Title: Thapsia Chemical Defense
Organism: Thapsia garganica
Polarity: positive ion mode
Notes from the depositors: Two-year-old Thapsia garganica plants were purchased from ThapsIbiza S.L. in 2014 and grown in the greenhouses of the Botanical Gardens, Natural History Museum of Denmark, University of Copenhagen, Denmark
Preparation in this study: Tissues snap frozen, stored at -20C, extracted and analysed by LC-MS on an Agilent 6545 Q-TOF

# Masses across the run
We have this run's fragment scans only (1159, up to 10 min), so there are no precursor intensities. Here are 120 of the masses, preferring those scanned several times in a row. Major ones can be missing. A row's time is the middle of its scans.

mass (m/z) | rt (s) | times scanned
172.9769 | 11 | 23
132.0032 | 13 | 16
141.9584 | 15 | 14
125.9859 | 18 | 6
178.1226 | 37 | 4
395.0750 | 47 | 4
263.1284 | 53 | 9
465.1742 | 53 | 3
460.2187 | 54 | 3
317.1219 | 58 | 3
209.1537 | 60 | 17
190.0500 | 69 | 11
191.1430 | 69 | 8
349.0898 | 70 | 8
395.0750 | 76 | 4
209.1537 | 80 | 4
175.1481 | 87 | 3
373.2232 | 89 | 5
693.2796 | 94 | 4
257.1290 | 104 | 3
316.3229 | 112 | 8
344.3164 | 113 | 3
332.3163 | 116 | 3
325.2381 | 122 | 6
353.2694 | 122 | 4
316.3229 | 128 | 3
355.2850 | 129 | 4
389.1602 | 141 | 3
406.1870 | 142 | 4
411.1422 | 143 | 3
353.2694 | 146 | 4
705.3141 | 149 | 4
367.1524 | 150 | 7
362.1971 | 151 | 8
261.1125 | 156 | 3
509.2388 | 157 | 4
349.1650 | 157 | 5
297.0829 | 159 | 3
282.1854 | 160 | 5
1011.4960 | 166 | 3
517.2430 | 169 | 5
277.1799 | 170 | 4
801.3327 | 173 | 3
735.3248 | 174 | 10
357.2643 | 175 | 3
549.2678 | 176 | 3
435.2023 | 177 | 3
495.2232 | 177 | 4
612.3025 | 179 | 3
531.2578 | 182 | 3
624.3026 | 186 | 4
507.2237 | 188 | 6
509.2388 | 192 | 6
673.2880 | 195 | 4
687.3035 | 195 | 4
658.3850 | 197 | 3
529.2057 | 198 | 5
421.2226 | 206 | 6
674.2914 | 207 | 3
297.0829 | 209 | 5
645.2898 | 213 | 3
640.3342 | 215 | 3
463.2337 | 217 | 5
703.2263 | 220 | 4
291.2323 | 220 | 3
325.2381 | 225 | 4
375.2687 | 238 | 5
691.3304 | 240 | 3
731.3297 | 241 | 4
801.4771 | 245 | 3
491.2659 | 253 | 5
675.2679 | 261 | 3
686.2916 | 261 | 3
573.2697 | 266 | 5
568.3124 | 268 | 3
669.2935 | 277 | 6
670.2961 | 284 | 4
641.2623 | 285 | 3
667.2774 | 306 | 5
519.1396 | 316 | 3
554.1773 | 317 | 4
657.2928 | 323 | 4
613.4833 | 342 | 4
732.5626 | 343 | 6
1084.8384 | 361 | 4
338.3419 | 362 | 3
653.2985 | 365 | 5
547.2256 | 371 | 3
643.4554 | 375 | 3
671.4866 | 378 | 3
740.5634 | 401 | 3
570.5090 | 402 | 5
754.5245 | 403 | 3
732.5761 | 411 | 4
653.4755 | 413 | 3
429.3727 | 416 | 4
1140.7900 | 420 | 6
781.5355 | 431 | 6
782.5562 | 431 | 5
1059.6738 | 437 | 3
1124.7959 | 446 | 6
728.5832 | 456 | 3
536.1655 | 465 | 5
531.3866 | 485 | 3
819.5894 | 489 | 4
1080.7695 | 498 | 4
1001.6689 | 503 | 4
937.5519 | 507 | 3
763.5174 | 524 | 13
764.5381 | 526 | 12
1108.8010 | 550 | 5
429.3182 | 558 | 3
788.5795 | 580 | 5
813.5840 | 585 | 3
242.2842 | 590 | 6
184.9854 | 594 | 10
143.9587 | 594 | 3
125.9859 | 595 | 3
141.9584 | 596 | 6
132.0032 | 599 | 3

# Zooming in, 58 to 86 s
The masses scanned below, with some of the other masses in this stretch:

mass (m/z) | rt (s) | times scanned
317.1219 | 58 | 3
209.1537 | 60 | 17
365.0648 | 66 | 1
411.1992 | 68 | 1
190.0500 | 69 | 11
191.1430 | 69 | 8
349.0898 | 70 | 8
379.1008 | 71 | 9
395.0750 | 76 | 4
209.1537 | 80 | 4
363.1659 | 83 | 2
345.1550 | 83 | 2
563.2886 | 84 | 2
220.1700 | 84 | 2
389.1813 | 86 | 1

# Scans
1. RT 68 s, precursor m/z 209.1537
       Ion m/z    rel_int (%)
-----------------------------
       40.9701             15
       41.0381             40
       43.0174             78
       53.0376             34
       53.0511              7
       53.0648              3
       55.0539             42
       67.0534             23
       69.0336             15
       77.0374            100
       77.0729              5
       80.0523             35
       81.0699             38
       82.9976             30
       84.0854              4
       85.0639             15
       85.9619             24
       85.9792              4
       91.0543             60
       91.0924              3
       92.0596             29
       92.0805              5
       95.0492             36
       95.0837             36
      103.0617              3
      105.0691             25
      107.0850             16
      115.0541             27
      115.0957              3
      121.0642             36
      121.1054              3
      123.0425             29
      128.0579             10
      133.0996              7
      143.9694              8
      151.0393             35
Likely formula C13H20O2 ([M+H]+, ion C13H21O2+).
Peak assignments: 133.0996 C10H13+ (loss of C3H8O2); 123.0425 C7H7O2+ (loss of C6H14); 121.0642 C8H9O+ (loss of C5H12O); 107.0850 C8H11+; 105.0691 C8H9+; 95.0492 C6H7O+; 91.0543 C7H7+; 85.0639 C5H9O+; 81.0699 C6H9+; 77.0374 C6H5+; 69.0336 C4H5O+; 67.0534 C5H7+; 55.0539 C4H7+; 53.0376 C4H5+; 43.0174 C2H3O+; 41.0381 C3H5+
Structure candidates for C13H20O2 [M+H]+, most likely first: CC(=O)C=CC12OC1(C)CCCC2(C)C 17%; not listed 83%

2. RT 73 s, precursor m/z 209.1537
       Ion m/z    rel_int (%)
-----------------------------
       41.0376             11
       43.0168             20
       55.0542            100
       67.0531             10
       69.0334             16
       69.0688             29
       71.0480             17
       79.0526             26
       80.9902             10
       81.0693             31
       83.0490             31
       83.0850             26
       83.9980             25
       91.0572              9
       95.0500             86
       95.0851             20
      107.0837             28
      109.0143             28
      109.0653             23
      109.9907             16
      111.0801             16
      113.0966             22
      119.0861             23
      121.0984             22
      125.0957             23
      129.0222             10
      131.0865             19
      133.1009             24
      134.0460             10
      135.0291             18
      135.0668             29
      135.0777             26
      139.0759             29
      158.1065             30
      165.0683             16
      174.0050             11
Likely formula C13H20O2 ([M+H]+, ion C13H21O2+).
Peak assignments: 139.0759 C8H11O2+ (loss of C5H10); 133.1009 C10H13+ (loss of C3H8O2); 125.0957 C8H13O+ (loss of C5H8O); 119.0861 C9H11+ (loss of C4H10O2); 113.0966 C7H13O+ (loss of C6H8O); 111.0801 C7H11O+ (loss of C6H10O); 109.0653 C7H9O+; 95.0851 C7H11+; 95.0500 C6H7O+; 83.0850 C6H11+; 83.0490 C5H7O+; 81.0693 C6H9+; 71.0480 C4H7O+; 69.0688 C5H9+; 69.0334 C4H5O+; 67.0531 C5H7+; 55.0542 C4H7+; 43.0168 C2H3O+; 41.0376 C3H5+
Structure candidates for C13H20O2 [M+H]+, most likely first: CC(=O)C=CC12OC1(C)CCCC2(C)C 21%; not listed 79%

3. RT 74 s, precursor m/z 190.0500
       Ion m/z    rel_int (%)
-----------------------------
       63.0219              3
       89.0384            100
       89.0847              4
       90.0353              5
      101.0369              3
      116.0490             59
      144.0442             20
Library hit: Kynurenic acid; C10H7NO3; [M+H]+; O=C(O)c1cc(O)c2ccccc2n1. A positional isomer or stereoisomer could give the same spectrum.
Peak assignments: 144.0442 C9H6NO+ (loss of CH2O2); 116.0490 C8H6N+ (loss of C2H2O3); 89.0384 C7H5+; 63.0219 C5H3+

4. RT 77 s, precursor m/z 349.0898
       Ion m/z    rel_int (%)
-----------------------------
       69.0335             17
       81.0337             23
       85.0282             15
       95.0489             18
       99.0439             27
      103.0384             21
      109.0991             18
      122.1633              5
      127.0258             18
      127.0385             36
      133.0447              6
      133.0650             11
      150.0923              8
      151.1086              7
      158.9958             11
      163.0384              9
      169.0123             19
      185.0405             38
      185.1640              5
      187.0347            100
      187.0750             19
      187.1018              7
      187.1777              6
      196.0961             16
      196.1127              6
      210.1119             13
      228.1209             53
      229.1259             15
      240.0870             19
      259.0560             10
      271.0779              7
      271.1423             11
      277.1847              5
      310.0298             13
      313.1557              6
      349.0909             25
Best ion formula, uncertain: C15H18NaO8+.
Peak assignments: 349.0909 precursor; 259.0560 C12H12NaO5+ (loss of C3H6O3); 187.0750 C12H11O2+; 187.0347 C9H8NaO3+; 185.0405 C6H10NaO5+; 169.0123 C7H5O5+; 163.0384 C9H7O3+; 133.0650 C9H9O+; 127.0385 C6H7O3+; 103.0384 C4H7O3+; 99.0439 C5H7O2+; 95.0489 C6H7O+; 85.0282 C4H5O2+; 81.0337 C5H5O+; 69.0335 C4H5O+
Structure candidates for C15H18O8 [M+Na]+, most likely first: O=C(O)C=Cc1ccc(OC2OC(CO)C(O)C(O)C2O)cc1 10%; Coumaroyl Hexoside, O=C(C=Cc1ccc(O)cc1)OC1OC(CO)C(O)C(O)C1O 5%; O=C(O)C=Cc1ccccc1OC1OC(CO)C(O)C(O)C1O 5%; not listed 80%

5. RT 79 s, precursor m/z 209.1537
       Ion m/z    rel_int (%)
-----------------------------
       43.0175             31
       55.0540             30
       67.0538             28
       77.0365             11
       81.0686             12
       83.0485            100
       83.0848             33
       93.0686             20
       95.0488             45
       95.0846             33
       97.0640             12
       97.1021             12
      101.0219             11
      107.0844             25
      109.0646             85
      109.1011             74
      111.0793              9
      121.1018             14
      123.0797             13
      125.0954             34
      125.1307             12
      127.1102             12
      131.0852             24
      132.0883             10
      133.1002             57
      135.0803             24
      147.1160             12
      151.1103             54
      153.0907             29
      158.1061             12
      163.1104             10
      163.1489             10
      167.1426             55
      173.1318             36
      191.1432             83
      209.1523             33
The ion is C13H21O2+.
Peak assignments: 209.1523 precursor; 191.1432 C13H19O+ (loss of H2O); 173.1318 C13H17+ (loss of 2 H2O); 167.1426 C11H19O+ (loss of C2H2O); 163.1104 C11H15O+ (loss of C2H6O); 153.0907 C9H13O2+ (loss of C4H8); 151.1103 C10H15O+ (loss of C3H6O); 147.1160 C11H15+ (loss of C2H6O2); 135.0803 C9H11O+ (loss of C4H10O); 133.1002 C10H13+ (loss of C3H8O2); 131.0852 C10H11+; 127.1102 C8H15O+ (loss of C5H6O); 125.0954 C8H13O+ (loss of C5H8O); 123.0797 C8H11O+ (loss of C5H10O); 121.1018 C9H13+ (loss of C4H8O2); 111.0793 C7H11O+ (loss of C6H10O); 109.1011 C8H13+; 109.0646 C7H9O+; 107.0844 C8H11+; 97.0640 C6H9O+; 95.0846 C7H11+; 95.0488 C6H7O+; 93.0686 C7H9+; 83.0848 C6H11+; 83.0485 C5H7O+; 81.0686 C6H9+; 67.0538 C5H7+; 55.0540 C4H7+; 43.0175 C2H3O+

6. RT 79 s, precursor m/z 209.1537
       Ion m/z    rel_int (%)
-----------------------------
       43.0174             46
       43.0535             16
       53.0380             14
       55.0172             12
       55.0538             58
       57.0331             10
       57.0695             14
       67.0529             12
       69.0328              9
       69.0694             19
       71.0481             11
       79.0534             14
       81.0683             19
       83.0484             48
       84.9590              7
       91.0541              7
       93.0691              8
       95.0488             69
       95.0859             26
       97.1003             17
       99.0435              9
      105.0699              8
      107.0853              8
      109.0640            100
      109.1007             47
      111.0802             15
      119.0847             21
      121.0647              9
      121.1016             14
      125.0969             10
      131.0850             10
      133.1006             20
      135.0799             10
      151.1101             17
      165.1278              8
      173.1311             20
Likely formula C13H20O2 ([M+H]+, ion C13H21O2+).
Peak assignments: 173.1311 C13H17+ (loss of 2 H2O); 165.1278 C11H17O+ (loss of C2H4O); 151.1101 C10H15O+ (loss of C3H6O); 135.0799 C9H11O+ (loss of C4H10O); 133.1006 C10H13+ (loss of C3H8O2); 131.0850 C10H11+; 125.0969 C8H13O+ (loss of C5H8O); 121.1016 C9H13+ (loss of C4H8O2); 121.0647 C8H9O+ (loss of C5H12O); 119.0847 C9H11+ (loss of C4H10O2); 111.0802 C7H11O+ (loss of C6H10O); 109.1007 C8H13+; 109.0640 C7H9O+; 107.0853 C8H11+; 105.0699 C8H9+; 99.0435 C5H7O2+; 97.1003 C7H13+; 95.0859 C7H11+; 95.0488 C6H7O+; 93.0691 C7H9+; 91.0541 C7H7+; 83.0484 C5H7O+; 79.0534 C6H7+; 71.0481 C4H7O+; 69.0694 C5H9+; 69.0328 C4H5O+; 67.0529 C5H7+; 57.0695 C4H9+; 57.0331 C3H5O+; 55.0538 C4H7+; 55.0172 C3H3O+; 53.0380 C4H5+; 43.0535 C3H7+; 43.0174 C2H3O+

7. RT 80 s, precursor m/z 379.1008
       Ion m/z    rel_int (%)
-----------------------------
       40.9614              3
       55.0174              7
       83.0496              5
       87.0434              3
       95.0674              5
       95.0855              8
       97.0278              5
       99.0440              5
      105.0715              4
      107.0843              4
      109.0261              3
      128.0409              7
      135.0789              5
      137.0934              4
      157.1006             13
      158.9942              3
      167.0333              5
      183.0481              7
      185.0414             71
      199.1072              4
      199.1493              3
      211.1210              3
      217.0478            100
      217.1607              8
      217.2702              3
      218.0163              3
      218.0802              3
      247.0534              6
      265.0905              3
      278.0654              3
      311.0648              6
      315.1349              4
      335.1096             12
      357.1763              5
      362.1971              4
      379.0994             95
Likely formula C16H20O9 ([M+Na]+, ion C16H20NaO9+).
Peak assignments: 379.0994 precursor; 335.1096 C15H20NaO7+ (loss of CO2); 185.0414 C6H10NaO5+; 183.0481 C5H11O7+; 167.0333 C8H7O4+; 157.1006 C12H13+; 137.0934 C7H14NaO+; 135.0789 C9H11O+; 99.0440 C5H7O2+; 97.0278 C5H5O2+; 95.0855 C7H11+; 83.0496 C5H7O+; 55.0174 C3H3O+

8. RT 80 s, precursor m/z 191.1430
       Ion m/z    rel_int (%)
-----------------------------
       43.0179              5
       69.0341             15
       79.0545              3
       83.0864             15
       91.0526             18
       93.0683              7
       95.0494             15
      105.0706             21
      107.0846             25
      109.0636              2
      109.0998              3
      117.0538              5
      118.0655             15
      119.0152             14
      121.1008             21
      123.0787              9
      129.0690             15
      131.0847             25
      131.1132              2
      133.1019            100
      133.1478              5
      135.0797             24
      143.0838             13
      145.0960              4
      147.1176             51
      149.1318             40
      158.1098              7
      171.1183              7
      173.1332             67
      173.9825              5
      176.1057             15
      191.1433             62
The ion is C13H19O+.
Peak assignments: 191.1433 precursor; 173.1332 C13H17+ (loss of H2O); 149.1318 C11H17+ (loss of C2H2O); 147.1176 C11H15+ (loss of C2H4O); 135.0797 C9H11O+ (loss of C4H8); 133.1019 C10H13+ (loss of C3H6O); 131.0847 C10H11+ (loss of C3H8O); 129.0690 C10H9+; 121.1008 C9H13+ (loss of C4H6O); 107.0846 C8H11+ (loss of C5H8O); 105.0706 C8H9+ (loss of C5H10O); 95.0494 C6H7O+ (loss of C7H12); 83.0864 C6H11+; 69.0341 C4H5O+; 43.0179 C2H3O+

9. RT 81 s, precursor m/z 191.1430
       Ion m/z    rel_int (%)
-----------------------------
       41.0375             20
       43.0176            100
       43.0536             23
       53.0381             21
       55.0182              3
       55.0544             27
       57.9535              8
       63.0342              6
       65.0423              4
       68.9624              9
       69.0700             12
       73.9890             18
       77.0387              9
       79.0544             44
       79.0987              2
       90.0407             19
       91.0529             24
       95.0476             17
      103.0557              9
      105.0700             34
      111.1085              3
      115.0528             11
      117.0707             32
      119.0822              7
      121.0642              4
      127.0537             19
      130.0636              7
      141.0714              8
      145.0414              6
Likely formula C13H18O ([M+H]+, ion C13H19O+).
Peak assignments: 121.0642 C8H9O+ (loss of C5H10); 117.0707 C9H9+ (loss of C4H10O); 105.0700 C8H9+ (loss of C5H10O); 91.0529 C7H7+; 79.0544 C6H7+; 77.0387 C6H5+; 69.0700 C5H9+; 55.0544 C4H7+; 53.0381 C4H5+; 43.0536 C3H7+; 43.0176 C2H3O+; 41.0375 C3H5+
Structure candidates for C13H18O [M+H]+, most likely first: 4-(6,6-dimethyl-2-bicyclo[3.1.1]hept-2-enyl)but-3-en-2-one, CC(=O)C=CC1=CCC2CC1C2(C)C 22%; 4-(2,6,6-trimethylcyclohex-2-en-1-ylidene)but-3-en-2-one, CC(=O)C=C=C1C(C)=CCCC1(C)C 7%; CC(=O)C=CC1=C(C)CC2C1C2(C)C 4%; not listed 67%

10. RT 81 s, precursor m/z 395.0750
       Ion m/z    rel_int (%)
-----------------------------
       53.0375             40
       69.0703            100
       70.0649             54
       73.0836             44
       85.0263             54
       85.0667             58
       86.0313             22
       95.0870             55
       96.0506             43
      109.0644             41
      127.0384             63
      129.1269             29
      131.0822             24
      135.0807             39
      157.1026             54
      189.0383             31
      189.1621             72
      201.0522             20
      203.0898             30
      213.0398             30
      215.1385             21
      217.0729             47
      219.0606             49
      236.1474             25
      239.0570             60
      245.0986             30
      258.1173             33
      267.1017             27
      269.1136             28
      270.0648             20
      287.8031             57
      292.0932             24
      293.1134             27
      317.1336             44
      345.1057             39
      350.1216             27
By mass alone: 135.0807 C9H11O+, 70.0649 C4H8N+, 69.0703 C5H9+. Possible markers: 70.0649 (proline immonium).

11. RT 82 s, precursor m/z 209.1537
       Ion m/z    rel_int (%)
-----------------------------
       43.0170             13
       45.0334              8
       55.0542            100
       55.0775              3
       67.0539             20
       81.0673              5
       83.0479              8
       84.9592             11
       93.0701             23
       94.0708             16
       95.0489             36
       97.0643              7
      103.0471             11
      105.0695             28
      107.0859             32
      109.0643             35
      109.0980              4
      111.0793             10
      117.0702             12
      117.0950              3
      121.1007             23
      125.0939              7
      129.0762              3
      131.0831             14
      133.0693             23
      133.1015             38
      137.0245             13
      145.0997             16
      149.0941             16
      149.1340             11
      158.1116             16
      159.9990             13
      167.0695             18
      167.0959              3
The ion is C13H21O2+.
Peak assignments: 145.0997 C11H13+; 133.1015 C10H13+ (loss of C3H8O2); 121.1007 C9H13+ (loss of C4H8O2); 111.0793 C7H11O+ (loss of C6H10O); 109.0643 C7H9O+; 107.0859 C8H11+; 105.0695 C8H9+; 97.0643 C6H9O+; 95.0489 C6H7O+; 93.0701 C7H9+; 83.0479 C5H7O+; 67.0539 C5H7+; 55.0542 C4H7+; 45.0334 C2H5O+; 43.0170 C2H3O+

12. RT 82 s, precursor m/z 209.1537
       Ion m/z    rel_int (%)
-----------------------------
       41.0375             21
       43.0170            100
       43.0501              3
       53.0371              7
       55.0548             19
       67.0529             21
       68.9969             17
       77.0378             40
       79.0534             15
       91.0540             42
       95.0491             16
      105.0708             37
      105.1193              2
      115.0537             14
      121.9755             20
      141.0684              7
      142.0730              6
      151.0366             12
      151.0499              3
Likely formula C13H20O2 ([M+H]+, ion C13H21O2+).
Peak assignments: 95.0491 C6H7O+; 91.0540 C7H7+; 79.0534 C6H7+; 77.0378 C6H5+; 68.9969 C3HO2+; 67.0529 C5H7+; 55.0548 C4H7+; 43.0170 C2H3O+; 41.0375 C3H5+

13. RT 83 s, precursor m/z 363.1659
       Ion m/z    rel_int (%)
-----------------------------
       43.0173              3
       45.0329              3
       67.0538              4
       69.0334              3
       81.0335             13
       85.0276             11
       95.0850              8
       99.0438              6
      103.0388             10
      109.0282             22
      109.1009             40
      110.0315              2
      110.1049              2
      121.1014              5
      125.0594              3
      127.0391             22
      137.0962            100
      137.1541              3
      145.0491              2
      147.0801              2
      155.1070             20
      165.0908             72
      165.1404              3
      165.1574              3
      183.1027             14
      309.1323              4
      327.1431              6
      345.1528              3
Likely formula C16H26O9 ([M+H]+, ion C16H27O9+).
Peak assignments: 327.1431 C16H23O7+ (loss of 2 H2O); 309.1323 C16H21O6+ (loss of 3 H2O); 165.0908 C10H13O2+; 155.1070 C9H15O2+; 137.0962 C9H13O+; 127.0391 C6H7O3+; 121.1014 C9H13+; 109.1009 C8H13+; 109.0282 C6H5O2+; 103.0388 C4H7O3+; 99.0438 C5H7O2+; 95.0850 C7H11+; 85.0276 C4H5O2+; 81.0335 C5H5O+; 67.0538 C5H7+

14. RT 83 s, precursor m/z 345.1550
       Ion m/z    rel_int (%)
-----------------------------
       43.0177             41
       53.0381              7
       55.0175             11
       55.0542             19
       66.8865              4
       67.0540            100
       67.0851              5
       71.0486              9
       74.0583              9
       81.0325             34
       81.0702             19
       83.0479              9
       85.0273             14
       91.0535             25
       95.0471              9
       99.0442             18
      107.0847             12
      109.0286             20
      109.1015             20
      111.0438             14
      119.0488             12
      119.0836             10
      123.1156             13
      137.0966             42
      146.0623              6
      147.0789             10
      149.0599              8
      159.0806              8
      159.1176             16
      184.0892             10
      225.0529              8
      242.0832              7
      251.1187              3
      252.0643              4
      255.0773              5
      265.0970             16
Comes out with scan 13, and the two masses fit one molecule, C16H26O9, as [M+H]+ there and [M+H-H2O]+ here. The ion is then C16H25O8+.
Peak assignments: 159.1176 C12H15+; 159.0806 C11H11O+; 149.0599 C9H9O2+; 147.0789 C10H11O+; 137.0966 C9H13O+; 123.1156 C9H15+; 119.0488 C8H7O+; 111.0438 C6H7O2+; 109.1015 C8H13+; 109.0286 C6H5O2+; 107.0847 C8H11+; 99.0442 C5H7O2+; 91.0535 C7H7+; 85.0273 C4H5O2+; 83.0479 C5H7O+; 81.0702 C6H9+; 81.0325 C5H5O+; 71.0486 C4H7O+; 67.0540 C5H7+; 55.0542 C4H7+; 55.0175 C3H3O+; 53.0381 C4H5+; 43.0177 C2H3O+
Structure candidates for C16H24O8 [M+H]+, most likely first: CC1=COC(=O)C2C(C)CCC12OC1OC(CO)C(O)C(O)C1O 11%; not listed 89%

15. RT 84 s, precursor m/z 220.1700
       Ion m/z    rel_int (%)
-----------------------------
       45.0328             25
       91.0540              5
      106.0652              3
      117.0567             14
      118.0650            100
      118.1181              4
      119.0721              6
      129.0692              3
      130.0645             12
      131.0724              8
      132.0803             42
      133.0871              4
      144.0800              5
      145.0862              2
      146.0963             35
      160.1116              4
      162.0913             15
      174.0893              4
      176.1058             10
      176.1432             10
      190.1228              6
Likely formula C14H21NO ([M+H]+, ion C14H22NO+).
Peak assignments: 190.1228 C12H16NO+ (loss of C2H6); 176.1432 C12H18N+ (loss of C2H4O); 176.1058 C11H14NO+ (loss of C3H8); 162.0913 C10H12NO+ (loss of C4H10); 146.0963 C10H12N+ (loss of C4H10O); 132.0803 C9H10N+ (loss of C5H12O); 118.0650 C8H8N+; 117.0567 C8H7N+•; 91.0540 C7H7+; 45.0328 C2H5O+

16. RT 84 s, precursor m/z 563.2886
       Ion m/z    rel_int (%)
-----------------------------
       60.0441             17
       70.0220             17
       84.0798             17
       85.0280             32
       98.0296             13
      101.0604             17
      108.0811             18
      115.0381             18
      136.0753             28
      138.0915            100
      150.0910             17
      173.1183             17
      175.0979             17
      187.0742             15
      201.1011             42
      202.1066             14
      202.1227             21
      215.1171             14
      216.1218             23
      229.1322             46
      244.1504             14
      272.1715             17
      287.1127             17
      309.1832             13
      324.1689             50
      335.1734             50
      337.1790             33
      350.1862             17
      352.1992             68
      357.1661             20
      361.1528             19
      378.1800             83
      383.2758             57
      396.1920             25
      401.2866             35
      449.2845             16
By mass alone: 138.0915 C8H12NO+, 115.0381 C5H7O3+, 108.0811 C7H10N+, 101.0604 C5H9O2+, 85.0280 C4H5O2+, 84.0798 C5H10N+, 60.0441 C2H6NO+. Possible markers: 84.0798 (lysine or pipecolate immonium).

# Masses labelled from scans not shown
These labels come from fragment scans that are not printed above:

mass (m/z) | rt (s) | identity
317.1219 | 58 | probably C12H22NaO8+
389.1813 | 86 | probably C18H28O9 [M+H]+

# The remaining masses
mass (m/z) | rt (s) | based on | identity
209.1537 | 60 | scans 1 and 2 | probably C13H20O2 [M+H]+
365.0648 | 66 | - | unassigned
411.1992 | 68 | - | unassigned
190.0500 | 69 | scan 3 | putatively Kynurenic acid, C10H7NO3 [M+H]+
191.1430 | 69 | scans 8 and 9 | probably C13H18O [M+H]+
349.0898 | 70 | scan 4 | tentatively C15H18NaO8+
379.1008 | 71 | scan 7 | probably C16H20O9 [M+Na]+
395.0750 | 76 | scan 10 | unassigned
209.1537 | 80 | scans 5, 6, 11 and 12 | probably C13H20O2 [M+H]+
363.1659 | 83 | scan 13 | probably C16H26O9 [M+H]+
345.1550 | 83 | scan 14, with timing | probably [M+H-H2O]+ of the molecule that gives 363.1659 (C16H26O9)
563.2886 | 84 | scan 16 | unassigned
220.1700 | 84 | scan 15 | probably C14H21NO [M+H]+

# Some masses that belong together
- At 83 s, 2 masses probably come from one molecule, C16H26O9: 363.1659 [M+H]+ and 345.1550 [M+H-H2O]+.